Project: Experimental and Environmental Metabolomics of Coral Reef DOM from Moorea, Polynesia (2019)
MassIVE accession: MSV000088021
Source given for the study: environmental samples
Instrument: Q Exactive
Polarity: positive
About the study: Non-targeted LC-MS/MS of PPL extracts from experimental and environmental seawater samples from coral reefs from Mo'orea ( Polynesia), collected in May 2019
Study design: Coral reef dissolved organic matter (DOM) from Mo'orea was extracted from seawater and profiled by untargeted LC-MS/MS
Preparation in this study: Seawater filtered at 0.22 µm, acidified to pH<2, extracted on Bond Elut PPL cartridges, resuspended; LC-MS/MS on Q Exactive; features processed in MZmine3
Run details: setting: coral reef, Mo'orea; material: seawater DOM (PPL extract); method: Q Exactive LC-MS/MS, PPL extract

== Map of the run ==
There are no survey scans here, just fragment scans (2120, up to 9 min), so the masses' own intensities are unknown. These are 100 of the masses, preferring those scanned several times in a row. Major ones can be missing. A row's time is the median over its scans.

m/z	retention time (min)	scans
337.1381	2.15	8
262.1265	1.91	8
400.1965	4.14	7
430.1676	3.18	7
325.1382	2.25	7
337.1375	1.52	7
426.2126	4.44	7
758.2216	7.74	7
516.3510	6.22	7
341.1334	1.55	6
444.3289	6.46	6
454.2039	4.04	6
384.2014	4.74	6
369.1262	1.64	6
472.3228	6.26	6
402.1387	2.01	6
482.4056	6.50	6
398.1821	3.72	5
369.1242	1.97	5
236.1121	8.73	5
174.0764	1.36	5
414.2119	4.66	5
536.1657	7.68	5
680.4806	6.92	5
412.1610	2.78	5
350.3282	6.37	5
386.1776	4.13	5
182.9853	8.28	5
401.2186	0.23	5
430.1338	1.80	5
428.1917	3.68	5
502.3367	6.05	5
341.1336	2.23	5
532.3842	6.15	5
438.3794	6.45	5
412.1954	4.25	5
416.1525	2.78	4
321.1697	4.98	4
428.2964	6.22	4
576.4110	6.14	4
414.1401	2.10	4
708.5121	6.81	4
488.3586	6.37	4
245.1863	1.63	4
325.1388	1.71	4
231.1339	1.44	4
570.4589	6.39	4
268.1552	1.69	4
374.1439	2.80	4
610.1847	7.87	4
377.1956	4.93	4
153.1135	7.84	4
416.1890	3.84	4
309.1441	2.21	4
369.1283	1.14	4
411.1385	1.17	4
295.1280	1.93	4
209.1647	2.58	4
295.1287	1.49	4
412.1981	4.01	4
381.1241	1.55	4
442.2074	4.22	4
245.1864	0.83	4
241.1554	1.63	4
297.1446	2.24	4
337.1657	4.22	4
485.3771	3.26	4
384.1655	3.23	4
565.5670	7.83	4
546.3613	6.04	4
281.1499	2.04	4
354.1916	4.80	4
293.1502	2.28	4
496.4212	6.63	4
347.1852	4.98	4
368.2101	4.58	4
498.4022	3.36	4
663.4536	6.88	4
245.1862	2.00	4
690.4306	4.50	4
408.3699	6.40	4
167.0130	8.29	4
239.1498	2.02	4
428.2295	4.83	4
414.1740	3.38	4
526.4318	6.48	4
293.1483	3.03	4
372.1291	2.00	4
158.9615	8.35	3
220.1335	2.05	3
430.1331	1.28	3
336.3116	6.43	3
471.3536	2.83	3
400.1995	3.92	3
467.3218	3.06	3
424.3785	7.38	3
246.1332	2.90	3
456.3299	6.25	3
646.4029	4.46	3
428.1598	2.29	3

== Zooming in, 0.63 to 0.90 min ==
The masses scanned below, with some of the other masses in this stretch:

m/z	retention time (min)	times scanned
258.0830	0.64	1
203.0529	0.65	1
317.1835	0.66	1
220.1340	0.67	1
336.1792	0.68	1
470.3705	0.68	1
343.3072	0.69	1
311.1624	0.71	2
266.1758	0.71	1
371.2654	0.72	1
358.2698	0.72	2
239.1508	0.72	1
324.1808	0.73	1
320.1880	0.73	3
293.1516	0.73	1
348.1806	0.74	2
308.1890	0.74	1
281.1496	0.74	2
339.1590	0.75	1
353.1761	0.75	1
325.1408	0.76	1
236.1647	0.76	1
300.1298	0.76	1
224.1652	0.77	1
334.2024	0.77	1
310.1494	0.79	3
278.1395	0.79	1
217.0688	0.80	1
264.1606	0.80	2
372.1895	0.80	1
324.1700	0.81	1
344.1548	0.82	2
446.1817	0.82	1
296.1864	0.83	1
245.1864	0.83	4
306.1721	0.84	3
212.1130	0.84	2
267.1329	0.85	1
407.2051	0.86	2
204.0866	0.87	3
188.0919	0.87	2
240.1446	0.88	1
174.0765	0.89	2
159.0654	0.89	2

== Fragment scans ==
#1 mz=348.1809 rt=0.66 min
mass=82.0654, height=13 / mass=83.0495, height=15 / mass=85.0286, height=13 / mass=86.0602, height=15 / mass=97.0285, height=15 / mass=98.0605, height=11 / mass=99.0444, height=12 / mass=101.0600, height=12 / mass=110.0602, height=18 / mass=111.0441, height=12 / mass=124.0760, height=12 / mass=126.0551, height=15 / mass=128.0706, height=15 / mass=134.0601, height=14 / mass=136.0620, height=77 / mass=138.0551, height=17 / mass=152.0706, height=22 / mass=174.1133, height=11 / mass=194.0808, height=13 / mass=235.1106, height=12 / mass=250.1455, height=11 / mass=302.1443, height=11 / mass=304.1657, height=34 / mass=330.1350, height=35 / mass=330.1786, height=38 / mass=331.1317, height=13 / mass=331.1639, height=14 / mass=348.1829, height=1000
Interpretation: Low-mass fragments fit 174.1133 C8H16NO3+, 152.0706 C8H10NO2+, 138.0551 C7H8NO2+, 136.0620 C5H6N5+, 128.0706 C6H10NO2+, 126.0551 C6H8NO2+, 124.0760 C7H10NO+, 111.0441 C6H7O2+, 110.0602 C6H8NO+, 101.0600 C5H9O2+, 99.0444 C5H7O2+, 98.0605 C5H8NO+, 97.0285 C5H5O2+, 86.0602 C4H8NO+, 85.0286 C4H5O2+, 83.0495 C5H7O+, 82.0654 C5H8N+.

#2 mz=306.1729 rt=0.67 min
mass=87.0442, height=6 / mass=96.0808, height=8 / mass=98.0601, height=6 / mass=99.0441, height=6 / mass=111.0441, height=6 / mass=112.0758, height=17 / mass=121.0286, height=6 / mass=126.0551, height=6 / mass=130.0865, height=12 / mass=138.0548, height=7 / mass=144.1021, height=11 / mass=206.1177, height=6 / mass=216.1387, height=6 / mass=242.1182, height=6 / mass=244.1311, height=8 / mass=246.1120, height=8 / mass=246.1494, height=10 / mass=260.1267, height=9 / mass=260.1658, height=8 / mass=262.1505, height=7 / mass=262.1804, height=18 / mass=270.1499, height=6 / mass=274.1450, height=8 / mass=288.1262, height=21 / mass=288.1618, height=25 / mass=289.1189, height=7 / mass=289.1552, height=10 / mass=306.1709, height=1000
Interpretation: Tentative composition C17H24NO4+.
Peaks:
87.0442 C4H7O2+
96.0808 C6H10N+
98.0601 C5H8NO+
99.0441 C5H7O2+
111.0441 C6H7O2+
112.0758 C6H10NO+
121.0286 C7H5O2+
126.0551 C6H8NO2+
130.0865 C6H12NO2+
138.0548 C7H8NO2+
144.1021 C7H14NO2+
206.1177 C12H16NO2+
216.1387 C14H18NO+ (C3H6O3 lost)
242.1182 C15H16NO2+
246.1120 C14H16NO3+ (C3H8O lost)
246.1494 C15H20NO2+ (C2H4O2 lost)
260.1658 C16H22NO2+ (CH2O2 lost)
262.1804 C16H24NO2+ (CO2 lost)
270.1499 C17H20NO2+ (2 H2O lost)
274.1450 C16H20NO3+ (CH4O lost)
306.1709 C17H24NO4+ precursor

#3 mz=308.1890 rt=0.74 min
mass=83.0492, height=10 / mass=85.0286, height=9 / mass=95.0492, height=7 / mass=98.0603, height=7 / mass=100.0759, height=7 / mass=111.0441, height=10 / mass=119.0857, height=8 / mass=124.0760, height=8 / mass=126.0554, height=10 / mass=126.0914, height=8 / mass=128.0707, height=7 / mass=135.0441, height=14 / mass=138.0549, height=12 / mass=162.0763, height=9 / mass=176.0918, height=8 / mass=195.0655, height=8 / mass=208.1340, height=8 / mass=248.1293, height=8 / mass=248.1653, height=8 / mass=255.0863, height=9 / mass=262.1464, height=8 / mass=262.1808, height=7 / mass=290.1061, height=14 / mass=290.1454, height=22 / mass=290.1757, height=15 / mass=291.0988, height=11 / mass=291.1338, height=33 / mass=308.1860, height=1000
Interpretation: Losses from the precursor: C2H6O to 262.1464. Low-mass fragments fit 119.0857 C9H11+, 100.0759 C5H10NO+, 98.0603 C5H8NO+, 95.0492 C6H7O+, 85.0286 C4H5O2+, 83.0492 C5H7O+.

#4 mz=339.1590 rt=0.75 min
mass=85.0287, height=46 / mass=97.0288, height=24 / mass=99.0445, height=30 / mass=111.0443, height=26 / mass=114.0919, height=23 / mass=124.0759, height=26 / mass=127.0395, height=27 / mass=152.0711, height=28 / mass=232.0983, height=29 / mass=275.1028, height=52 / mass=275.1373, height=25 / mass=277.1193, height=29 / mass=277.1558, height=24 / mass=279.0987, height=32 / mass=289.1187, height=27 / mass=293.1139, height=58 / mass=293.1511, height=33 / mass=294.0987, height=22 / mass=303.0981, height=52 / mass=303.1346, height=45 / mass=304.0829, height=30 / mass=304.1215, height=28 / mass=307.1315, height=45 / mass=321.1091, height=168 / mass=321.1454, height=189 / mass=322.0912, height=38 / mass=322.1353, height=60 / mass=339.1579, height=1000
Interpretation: Reads as calcium adduct ion (CaC15H27N2O4+).

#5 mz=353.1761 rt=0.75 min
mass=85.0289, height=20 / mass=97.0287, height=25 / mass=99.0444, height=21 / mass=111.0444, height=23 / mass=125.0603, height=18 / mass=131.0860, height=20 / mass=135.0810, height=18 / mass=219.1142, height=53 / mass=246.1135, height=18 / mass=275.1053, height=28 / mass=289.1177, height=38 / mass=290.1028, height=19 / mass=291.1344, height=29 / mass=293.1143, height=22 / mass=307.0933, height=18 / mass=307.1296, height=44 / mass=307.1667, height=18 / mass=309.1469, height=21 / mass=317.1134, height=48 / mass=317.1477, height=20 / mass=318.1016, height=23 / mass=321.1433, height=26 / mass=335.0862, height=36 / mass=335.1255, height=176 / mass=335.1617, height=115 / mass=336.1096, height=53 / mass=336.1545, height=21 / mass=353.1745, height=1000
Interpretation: Low-mass fragments fit 135.0810 C9H11O+, 131.0860 C10H11+, 125.0603 C7H9O2+, 111.0444 C6H7O2+, 99.0444 C5H7O2+, 97.0287 C5H5O2+, 85.0289 C4H5O2+.

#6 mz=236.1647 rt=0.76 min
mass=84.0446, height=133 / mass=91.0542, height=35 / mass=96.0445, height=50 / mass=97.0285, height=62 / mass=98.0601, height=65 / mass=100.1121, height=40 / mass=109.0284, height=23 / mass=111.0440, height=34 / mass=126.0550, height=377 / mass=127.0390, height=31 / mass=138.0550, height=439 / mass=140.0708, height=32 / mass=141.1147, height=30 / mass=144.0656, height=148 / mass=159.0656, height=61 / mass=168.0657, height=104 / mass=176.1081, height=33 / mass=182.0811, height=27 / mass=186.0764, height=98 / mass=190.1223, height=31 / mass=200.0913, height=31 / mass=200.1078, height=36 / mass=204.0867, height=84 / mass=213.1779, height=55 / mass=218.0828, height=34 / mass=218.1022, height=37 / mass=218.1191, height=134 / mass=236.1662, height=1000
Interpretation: Low-mass fragments fit 140.0708 C7H10NO2+, 138.0550 C7H8NO2+, 126.0550 C6H8NO2+, 111.0440 C6H7O2+, 109.0284 C6H5O2+, 100.1121 C6H14N+, 98.0601 C5H8NO+, 97.0285 C5H5O2+, 96.0445 C5H6NO+, 91.0542 C7H7+, 84.0446 C4H6NO+.

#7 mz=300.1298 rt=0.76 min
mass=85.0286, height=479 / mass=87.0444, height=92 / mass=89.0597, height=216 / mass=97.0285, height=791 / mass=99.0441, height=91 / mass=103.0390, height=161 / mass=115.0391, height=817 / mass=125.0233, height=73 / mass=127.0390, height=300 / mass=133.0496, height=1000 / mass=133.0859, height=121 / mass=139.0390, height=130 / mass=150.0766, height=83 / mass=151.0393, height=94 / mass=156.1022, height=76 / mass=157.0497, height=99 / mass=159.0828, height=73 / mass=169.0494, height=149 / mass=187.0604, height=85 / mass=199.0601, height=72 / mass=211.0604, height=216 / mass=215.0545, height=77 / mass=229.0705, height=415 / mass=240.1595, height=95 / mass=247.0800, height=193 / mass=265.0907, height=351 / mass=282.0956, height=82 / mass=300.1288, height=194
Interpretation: Likely formula C10H18O9 ([M+NH4]+, ion C10H22NO9+).
Peaks:
85.0286 C4H5O2+
87.0444 C4H7O2+
89.0597 C4H9O2+
97.0285 C5H5O2+
99.0441 C5H7O2+
103.0390 C4H7O3+
115.0391 C5H7O3+
125.0233 C6H5O3+
127.0390 C6H7O3+
133.0496 C5H9O4+
133.0859 C6H13O3+
139.0390 C7H7O3+
150.0766 C5H12NO4+
151.0393 C8H7O3+
156.1022 C8H14NO2+
157.0497 C7H9O4+
169.0494 C8H9O4+
187.0604 C8H11O5+
199.0601 C9H11O5+
211.0604 C10H11O5+
215.0545 C9H11O6+
229.0705 C10H13O6+
300.1288 C10H22NO9+ precursor

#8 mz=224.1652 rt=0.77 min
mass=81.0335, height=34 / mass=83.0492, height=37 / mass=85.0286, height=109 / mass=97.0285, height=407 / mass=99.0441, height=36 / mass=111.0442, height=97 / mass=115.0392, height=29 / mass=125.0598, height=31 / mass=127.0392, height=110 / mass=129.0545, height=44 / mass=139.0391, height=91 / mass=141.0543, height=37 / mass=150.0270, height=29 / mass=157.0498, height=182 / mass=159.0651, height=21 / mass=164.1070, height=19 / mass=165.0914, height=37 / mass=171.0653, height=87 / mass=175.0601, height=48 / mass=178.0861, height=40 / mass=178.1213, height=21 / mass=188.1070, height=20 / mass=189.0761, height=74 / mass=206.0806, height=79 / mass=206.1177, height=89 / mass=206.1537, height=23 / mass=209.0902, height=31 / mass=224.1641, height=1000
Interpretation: Tentative composition C13H22NO2+. The call may need more than this one scan.

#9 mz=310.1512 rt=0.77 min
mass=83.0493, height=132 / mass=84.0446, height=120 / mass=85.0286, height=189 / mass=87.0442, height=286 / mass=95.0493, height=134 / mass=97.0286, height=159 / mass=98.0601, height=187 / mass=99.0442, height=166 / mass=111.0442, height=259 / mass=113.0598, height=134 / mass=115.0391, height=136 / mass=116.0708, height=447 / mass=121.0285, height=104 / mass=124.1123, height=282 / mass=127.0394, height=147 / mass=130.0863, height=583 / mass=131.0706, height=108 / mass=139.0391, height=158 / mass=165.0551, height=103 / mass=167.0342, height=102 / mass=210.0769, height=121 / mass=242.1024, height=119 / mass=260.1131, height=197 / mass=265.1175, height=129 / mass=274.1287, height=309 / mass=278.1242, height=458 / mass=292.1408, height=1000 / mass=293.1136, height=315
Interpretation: Likely formula C12H23NO8 ([M+H]+, ion C12H24NO8+).
Peaks:
83.0493 C5H7O+
84.0446 C4H6NO+
85.0286 C4H5O2+
87.0442 C4H7O2+
95.0493 C6H7O+
97.0286 C5H5O2+
98.0601 C5H8NO+
99.0442 C5H7O2+
111.0442 C6H7O2+
113.0598 C6H9O2+
115.0391 C5H7O3+
116.0708 C5H10NO2+
121.0285 C7H5O2+
124.1123 C8H14N+
127.0394 C6H7O3+
130.0863 C6H12NO2+
131.0706 C6H11O3+
139.0391 C7H7O3+
165.0551 C9H9O3+
167.0342 C8H7O4+
210.0769 C10H12NO4+
242.1024 C11H16NO5+
260.1131 C11H18NO6+
274.1287 C12H20NO6+ (2 H2O lost)
278.1242 C11H20NO7+ (CH4O lost)

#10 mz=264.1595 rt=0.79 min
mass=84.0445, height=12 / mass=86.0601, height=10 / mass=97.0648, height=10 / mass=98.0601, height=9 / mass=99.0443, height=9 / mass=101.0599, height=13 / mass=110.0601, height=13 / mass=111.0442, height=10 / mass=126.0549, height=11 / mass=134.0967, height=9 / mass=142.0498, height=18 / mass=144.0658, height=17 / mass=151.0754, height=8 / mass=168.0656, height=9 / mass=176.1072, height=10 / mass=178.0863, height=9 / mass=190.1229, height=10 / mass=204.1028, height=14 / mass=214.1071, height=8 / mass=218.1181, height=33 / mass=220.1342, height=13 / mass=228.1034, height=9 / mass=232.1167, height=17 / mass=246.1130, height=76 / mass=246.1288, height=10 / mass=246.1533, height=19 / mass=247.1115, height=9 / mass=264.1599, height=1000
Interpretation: Ion formula C15H22NO3+; adduct and structure open.
Peaks:
84.0445 C4H6NO+
86.0601 C4H8NO+
97.0648 C6H9O+
98.0601 C5H8NO+
99.0443 C5H7O2+
101.0599 C5H9O2+
110.0601 C6H8NO+
111.0442 C6H7O2+
126.0549 C6H8NO2+
134.0967 C9H12N+
142.0498 C6H8NO3+
144.0658 C6H10NO3+
151.0754 C9H11O2+
168.0656 C8H10NO3+ (C7H12 lost)
176.1072 C11H14NO+ (C4H8O2 lost)
178.0863 C10H12NO2+ (C5H10O lost)
190.1229 C12H16NO+ (C3H6O2 lost)
204.1028 C12H14NO2+ (C3H8O lost)
218.1181 C13H16NO2+ (C2H6O lost)
220.1342 C13H18NO2+ (C2H4O lost)
264.1599 C15H22NO3+ precursor

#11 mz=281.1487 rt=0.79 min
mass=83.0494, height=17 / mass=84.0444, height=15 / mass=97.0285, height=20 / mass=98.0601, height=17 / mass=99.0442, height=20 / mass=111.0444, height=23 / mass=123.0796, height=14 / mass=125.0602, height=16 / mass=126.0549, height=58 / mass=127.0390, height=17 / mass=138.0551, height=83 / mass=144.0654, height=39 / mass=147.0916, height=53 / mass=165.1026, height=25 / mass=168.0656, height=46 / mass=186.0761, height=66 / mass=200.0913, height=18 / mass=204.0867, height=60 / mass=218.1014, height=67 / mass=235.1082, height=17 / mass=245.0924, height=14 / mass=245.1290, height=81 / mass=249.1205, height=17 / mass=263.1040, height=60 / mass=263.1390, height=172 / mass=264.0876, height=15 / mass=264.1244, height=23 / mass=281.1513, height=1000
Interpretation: Tentative composition C14H21N2O4+. A better scan would help confirm this.
Peaks:
83.0494 C5H7O+
84.0444 C4H6NO+
97.0285 C5H5O2+
98.0601 C5H8NO+
99.0442 C5H7O2+
111.0444 C6H7O2+
123.0796 C8H11O+
125.0602 C7H9O2+
126.0549 C6H8NO2+
127.0390 C6H7O3+
138.0551 C7H8NO2+
144.0654 C6H10NO3+
147.0916 C9H11N2+
165.1026 C9H13N2O+
168.0656 C8H10NO3+
186.0761 C8H12NO4+ (C6H9N lost)
200.0913 C9H14NO4+ (C5H7N lost)
235.1082 C12H15N2O3+ (C2H6O lost)
245.1290 C14H17N2O2+ (2 H2O lost)
263.1390 C14H19N2O3+ (H2O lost)
264.1244 C14H18NO4+ (NH3 lost)
281.1513 C14H21N2O4+ precursor

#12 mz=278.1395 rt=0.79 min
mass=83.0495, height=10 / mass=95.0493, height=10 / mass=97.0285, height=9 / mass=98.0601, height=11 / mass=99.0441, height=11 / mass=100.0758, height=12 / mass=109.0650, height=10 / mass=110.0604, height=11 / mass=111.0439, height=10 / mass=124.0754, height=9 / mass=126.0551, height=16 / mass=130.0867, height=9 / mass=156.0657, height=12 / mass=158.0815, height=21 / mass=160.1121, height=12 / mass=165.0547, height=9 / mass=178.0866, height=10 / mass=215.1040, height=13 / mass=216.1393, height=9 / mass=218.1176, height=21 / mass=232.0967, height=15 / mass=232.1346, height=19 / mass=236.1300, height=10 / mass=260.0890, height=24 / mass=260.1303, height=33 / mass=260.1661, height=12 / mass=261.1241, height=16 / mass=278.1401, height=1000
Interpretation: Ion formula C15H20NO4+; adduct and structure open.
Peaks:
83.0495 C5H7O+
95.0493 C6H7O+
97.0285 C5H5O2+
98.0601 C5H8NO+
99.0441 C5H7O2+
100.0758 C5H10NO+
109.0650 C7H9O+
110.0604 C6H8NO+
111.0439 C6H7O2+
124.0754 C7H10NO+
126.0551 C6H8NO2+
130.0867 C6H12NO2+
156.0657 C7H10NO3+
158.0815 C7H12NO3+
160.1121 C11H14N+
165.0547 C9H9O3+
178.0866 C10H12NO2+
216.1393 C14H18NO+ (CH2O3 lost)
218.1176 C13H16NO2+ (C2H4O2 lost)
232.0967 C13H14NO3+ (C2H6O lost)
278.1401 C15H20NO4+ precursor

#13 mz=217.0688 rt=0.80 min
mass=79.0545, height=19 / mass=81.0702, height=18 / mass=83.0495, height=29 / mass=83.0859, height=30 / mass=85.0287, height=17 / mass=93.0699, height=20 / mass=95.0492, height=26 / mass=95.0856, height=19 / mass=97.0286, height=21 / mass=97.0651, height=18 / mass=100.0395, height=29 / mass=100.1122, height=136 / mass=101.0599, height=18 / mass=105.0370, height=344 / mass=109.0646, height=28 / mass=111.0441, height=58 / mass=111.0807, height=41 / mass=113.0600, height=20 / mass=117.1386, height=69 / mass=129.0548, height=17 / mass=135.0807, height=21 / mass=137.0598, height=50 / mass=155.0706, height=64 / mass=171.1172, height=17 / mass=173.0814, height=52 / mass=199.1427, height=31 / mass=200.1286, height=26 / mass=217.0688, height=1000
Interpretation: Tentative composition C7H14NaO6+. Another ion of the same compound would help confirm this.

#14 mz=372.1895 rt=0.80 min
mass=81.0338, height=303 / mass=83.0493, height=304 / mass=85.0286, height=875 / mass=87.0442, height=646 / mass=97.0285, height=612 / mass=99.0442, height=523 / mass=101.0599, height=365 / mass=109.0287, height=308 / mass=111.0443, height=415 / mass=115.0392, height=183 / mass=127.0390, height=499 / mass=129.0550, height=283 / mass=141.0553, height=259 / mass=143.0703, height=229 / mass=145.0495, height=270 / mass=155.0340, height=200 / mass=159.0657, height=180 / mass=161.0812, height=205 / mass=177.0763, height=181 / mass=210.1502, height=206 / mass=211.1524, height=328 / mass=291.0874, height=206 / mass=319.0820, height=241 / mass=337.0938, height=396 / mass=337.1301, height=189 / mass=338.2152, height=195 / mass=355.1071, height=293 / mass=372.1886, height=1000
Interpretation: Low-mass fragments fit 143.0703 C7H11O3+, 141.0553 C7H9O3+, 129.0550 C6H9O3+, 127.0390 C6H7O3+, 115.0392 C5H7O3+, 111.0443 C6H7O2+, 109.0287 C6H5O2+, 101.0599 C5H9O2+, 99.0442 C5H7O2+, 97.0285 C5H5O2+, 87.0442 C4H7O2+, 85.0286 C4H5O2+, 83.0493 C5H7O+, 81.0338 C5H5O+.

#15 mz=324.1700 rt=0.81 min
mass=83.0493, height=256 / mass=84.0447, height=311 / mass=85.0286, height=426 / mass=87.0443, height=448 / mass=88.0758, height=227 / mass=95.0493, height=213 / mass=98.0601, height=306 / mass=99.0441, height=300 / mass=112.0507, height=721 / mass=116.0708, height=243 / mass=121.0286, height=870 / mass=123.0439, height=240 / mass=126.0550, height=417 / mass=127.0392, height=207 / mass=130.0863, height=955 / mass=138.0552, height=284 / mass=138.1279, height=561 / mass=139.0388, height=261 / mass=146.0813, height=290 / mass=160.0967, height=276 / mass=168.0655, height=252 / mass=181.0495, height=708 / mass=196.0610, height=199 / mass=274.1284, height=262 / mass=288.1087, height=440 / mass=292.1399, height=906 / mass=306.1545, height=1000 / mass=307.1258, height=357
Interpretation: Low-mass fragments fit 146.0813 C6H12NO3+, 138.1279 C9H16N+, 138.0552 C7H8NO2+, 130.0863 C6H12NO2+, 126.0550 C6H8NO2+, 116.0708 C5H10NO2+, 112.0507 C4H6N3O+, 99.0441 C5H7O2+, 98.0601 C5H8NO+, 95.0493 C6H7O+, 88.0758 C4H10NO+, 87.0443 C4H7O2+, 85.0286 C4H5O2+, 84.0447 C4H6NO+, 83.0493 C5H7O+.

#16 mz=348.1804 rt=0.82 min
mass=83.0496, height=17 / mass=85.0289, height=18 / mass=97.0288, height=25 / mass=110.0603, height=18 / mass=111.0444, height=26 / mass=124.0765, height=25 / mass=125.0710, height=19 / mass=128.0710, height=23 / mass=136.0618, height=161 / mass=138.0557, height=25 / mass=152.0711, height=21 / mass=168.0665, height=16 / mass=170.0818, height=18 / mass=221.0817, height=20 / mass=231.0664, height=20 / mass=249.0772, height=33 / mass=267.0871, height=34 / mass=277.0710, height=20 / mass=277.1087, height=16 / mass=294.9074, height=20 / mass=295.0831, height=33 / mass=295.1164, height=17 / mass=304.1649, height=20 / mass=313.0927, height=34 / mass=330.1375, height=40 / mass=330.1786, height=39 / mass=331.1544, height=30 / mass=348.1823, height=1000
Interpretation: Losses from the precursor: NH3 to 331.1544. Low-mass fragments fit 170.0818 C8H12NO3+, 168.0665 C8H10NO3+, 152.0711 C8H10NO2+, 138.0557 C7H8NO2+, 136.0618 C5H6N5+, 128.0710 C6H10NO2+, 125.0710 C6H9N2O+, 124.0765 C7H10NO+, 111.0444 C6H7O2+, 110.0603 C6H8NO+, 97.0288 C5H5O2+, 85.0289 C4H5O2+, 83.0496 C5H7O+.

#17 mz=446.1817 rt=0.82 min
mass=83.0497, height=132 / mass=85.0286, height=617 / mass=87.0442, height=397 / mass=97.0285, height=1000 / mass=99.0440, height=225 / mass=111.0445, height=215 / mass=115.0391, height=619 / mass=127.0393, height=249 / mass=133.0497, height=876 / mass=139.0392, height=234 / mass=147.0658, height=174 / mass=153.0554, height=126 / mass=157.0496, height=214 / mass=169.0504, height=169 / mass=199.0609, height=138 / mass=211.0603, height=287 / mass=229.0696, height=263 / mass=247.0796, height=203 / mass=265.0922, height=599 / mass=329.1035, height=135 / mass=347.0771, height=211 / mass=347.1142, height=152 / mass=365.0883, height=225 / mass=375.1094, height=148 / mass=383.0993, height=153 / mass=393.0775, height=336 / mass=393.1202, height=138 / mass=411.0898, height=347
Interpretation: Tentative composition C23H28NO8+.
Peaks:
83.0497 C5H7O+
85.0286 C4H5O2+
87.0442 C4H7O2+
97.0285 C5H5O2+
99.0440 C5H7O2+
111.0445 C6H7O2+
115.0391 C5H7O3+
127.0393 C6H7O3+
133.0497 C5H9O4+
139.0392 C7H7O3+
147.0658 C6H11O4+
153.0554 C8H9O3+
157.0496 C7H9O4+
169.0504 C8H9O4+
199.0609 C9H11O5+
211.0603 C10H11O5+
265.0922 C10H17O8+
329.1035 C18H17O6+
347.0771 C17H15O8+ (C6H13N lost)
347.1142 C18H19O7+ (C5H9NO lost)
375.1094 C19H19O8+ (C4H9N lost)

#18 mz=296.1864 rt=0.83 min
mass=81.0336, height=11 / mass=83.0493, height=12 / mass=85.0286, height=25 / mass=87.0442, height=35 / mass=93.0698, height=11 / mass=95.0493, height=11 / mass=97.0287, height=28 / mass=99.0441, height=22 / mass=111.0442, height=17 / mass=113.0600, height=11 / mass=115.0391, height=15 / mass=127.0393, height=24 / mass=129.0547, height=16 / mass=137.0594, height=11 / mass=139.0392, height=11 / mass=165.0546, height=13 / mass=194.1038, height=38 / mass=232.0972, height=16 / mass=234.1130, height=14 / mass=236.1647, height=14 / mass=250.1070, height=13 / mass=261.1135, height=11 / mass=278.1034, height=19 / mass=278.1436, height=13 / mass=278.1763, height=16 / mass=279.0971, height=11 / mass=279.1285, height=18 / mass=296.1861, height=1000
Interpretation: Tentative composition C16H26NO4+.
Peaks:
81.0336 C5H5O+
83.0493 C5H7O+
85.0286 C4H5O2+
87.0442 C4H7O2+
93.0698 C7H9+
95.0493 C6H7O+
97.0287 C5H5O2+
99.0441 C5H7O2+
111.0442 C6H7O2+
113.0600 C6H9O2+
115.0391 C5H7O3+
127.0393 C6H7O3+
129.0547 C6H9O3+
137.0594 C8H9O2+
139.0392 C7H7O3+
165.0546 C9H9O3+
234.1130 C13H16NO3+
236.1647 C14H22NO2+ (C2H4O2 lost)
278.1763 C16H24NO3+ (H2O lost)
296.1861 C16H26NO4+ precursor

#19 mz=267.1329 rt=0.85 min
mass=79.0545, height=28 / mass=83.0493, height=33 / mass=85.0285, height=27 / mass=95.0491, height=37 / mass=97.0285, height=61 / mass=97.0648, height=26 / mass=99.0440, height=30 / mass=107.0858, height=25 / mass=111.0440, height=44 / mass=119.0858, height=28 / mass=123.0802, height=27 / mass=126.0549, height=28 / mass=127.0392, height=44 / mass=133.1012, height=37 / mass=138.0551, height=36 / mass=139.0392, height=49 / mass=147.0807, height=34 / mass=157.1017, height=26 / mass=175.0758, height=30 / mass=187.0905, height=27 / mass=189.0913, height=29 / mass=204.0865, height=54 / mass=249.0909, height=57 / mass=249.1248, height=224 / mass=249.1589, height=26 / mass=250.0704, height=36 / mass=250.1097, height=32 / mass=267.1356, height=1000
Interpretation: Low-mass fragments fit 139.0392 C7H7O3+, 138.0551 C7H8NO2+, 133.1012 C10H13+, 127.0392 C6H7O3+, 126.0549 C6H8NO2+, 119.0858 C9H11+, 111.0440 C6H7O2+, 107.0858 C8H11+, 99.0440 C5H7O2+, 97.0648 C6H9O+, 97.0285 C5H5O2+, 95.0491 C6H7O+, 85.0285 C4H5O2+, 83.0493 C5H7O+, 79.0545 C6H7+.

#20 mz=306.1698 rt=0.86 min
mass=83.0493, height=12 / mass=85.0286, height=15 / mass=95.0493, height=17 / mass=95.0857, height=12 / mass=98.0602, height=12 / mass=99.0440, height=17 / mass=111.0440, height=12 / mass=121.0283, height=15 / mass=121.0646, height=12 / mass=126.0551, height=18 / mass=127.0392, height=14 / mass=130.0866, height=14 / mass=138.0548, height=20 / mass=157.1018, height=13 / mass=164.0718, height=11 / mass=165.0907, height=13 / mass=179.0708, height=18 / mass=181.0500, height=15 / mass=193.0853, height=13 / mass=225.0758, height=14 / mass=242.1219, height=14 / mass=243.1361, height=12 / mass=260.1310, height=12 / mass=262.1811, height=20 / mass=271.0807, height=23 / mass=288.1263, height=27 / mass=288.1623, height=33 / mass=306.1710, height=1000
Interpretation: Tentative composition C17H24NO4+.
Peaks:
83.0493 C5H7O+
85.0286 C4H5O2+
95.0493 C6H7O+
95.0857 C7H11+
98.0602 C5H8NO+
99.0440 C5H7O2+
111.0440 C6H7O2+
121.0283 C7H5O2+
121.0646 C8H9O+
126.0551 C6H8NO2+
127.0392 C6H7O3+
130.0866 C6H12NO2+
138.0548 C7H8NO2+
157.1018 C12H13+
165.0907 C10H13O2+
179.0708 C10H11O3+
181.0500 C9H9O4+
193.0853 C11H13O3+
262.1811 C16H24NO2+ (CO2 lost)
306.1710 C17H24NO4+ precursor

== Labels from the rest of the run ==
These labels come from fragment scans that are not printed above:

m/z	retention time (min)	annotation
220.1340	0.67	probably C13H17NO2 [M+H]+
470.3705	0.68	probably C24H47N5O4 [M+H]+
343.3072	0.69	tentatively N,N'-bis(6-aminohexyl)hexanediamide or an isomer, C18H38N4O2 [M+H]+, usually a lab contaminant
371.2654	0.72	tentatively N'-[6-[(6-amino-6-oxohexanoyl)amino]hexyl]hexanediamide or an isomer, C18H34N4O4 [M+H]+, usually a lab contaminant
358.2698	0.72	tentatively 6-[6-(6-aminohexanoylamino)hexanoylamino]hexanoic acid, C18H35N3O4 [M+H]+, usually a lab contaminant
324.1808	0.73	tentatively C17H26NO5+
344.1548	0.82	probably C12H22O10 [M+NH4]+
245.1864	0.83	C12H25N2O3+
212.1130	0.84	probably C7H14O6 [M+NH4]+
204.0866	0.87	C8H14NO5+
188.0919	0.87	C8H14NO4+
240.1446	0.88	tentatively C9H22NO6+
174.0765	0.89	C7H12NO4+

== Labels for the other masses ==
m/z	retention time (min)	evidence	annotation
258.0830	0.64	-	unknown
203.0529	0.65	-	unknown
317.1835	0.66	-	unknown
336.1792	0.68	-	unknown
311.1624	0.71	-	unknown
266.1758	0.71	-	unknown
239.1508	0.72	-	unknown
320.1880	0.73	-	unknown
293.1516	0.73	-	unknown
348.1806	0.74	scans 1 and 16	unknown
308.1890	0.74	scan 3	unknown
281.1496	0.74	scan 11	tentatively C14H21N2O4+
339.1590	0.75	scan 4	probably a calcium adduct ion
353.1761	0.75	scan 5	unknown
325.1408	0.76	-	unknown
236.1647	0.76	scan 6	unknown
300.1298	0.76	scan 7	probably C10H18O9 [M+NH4]+
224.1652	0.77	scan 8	tentatively C13H22NO2+
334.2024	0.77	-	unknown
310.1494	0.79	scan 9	probably C12H23NO8 [M+H]+
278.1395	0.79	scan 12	C15H20NO4+
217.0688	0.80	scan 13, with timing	probably [M+Na]+ of the molecule that gives 212.1130 (C7H14O6)
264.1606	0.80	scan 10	C15H22NO3+
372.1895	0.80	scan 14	unknown
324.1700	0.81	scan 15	unknown
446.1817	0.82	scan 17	tentatively C23H28NO8+
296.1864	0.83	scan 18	tentatively C16H26NO4+
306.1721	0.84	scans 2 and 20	tentatively C17H24NO4+
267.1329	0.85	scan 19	unknown
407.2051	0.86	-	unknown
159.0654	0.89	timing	probably [M+H-2H2O]+ of the molecule that gives 212.1130 (C7H14O6)

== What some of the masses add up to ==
- At 0.84 min, 3 masses probably come from one molecule, C7H14O6: 212.1130 [M+NH4]+, 217.0688 [M+Na]+ and 159.0654 [M+H-2H2O]+.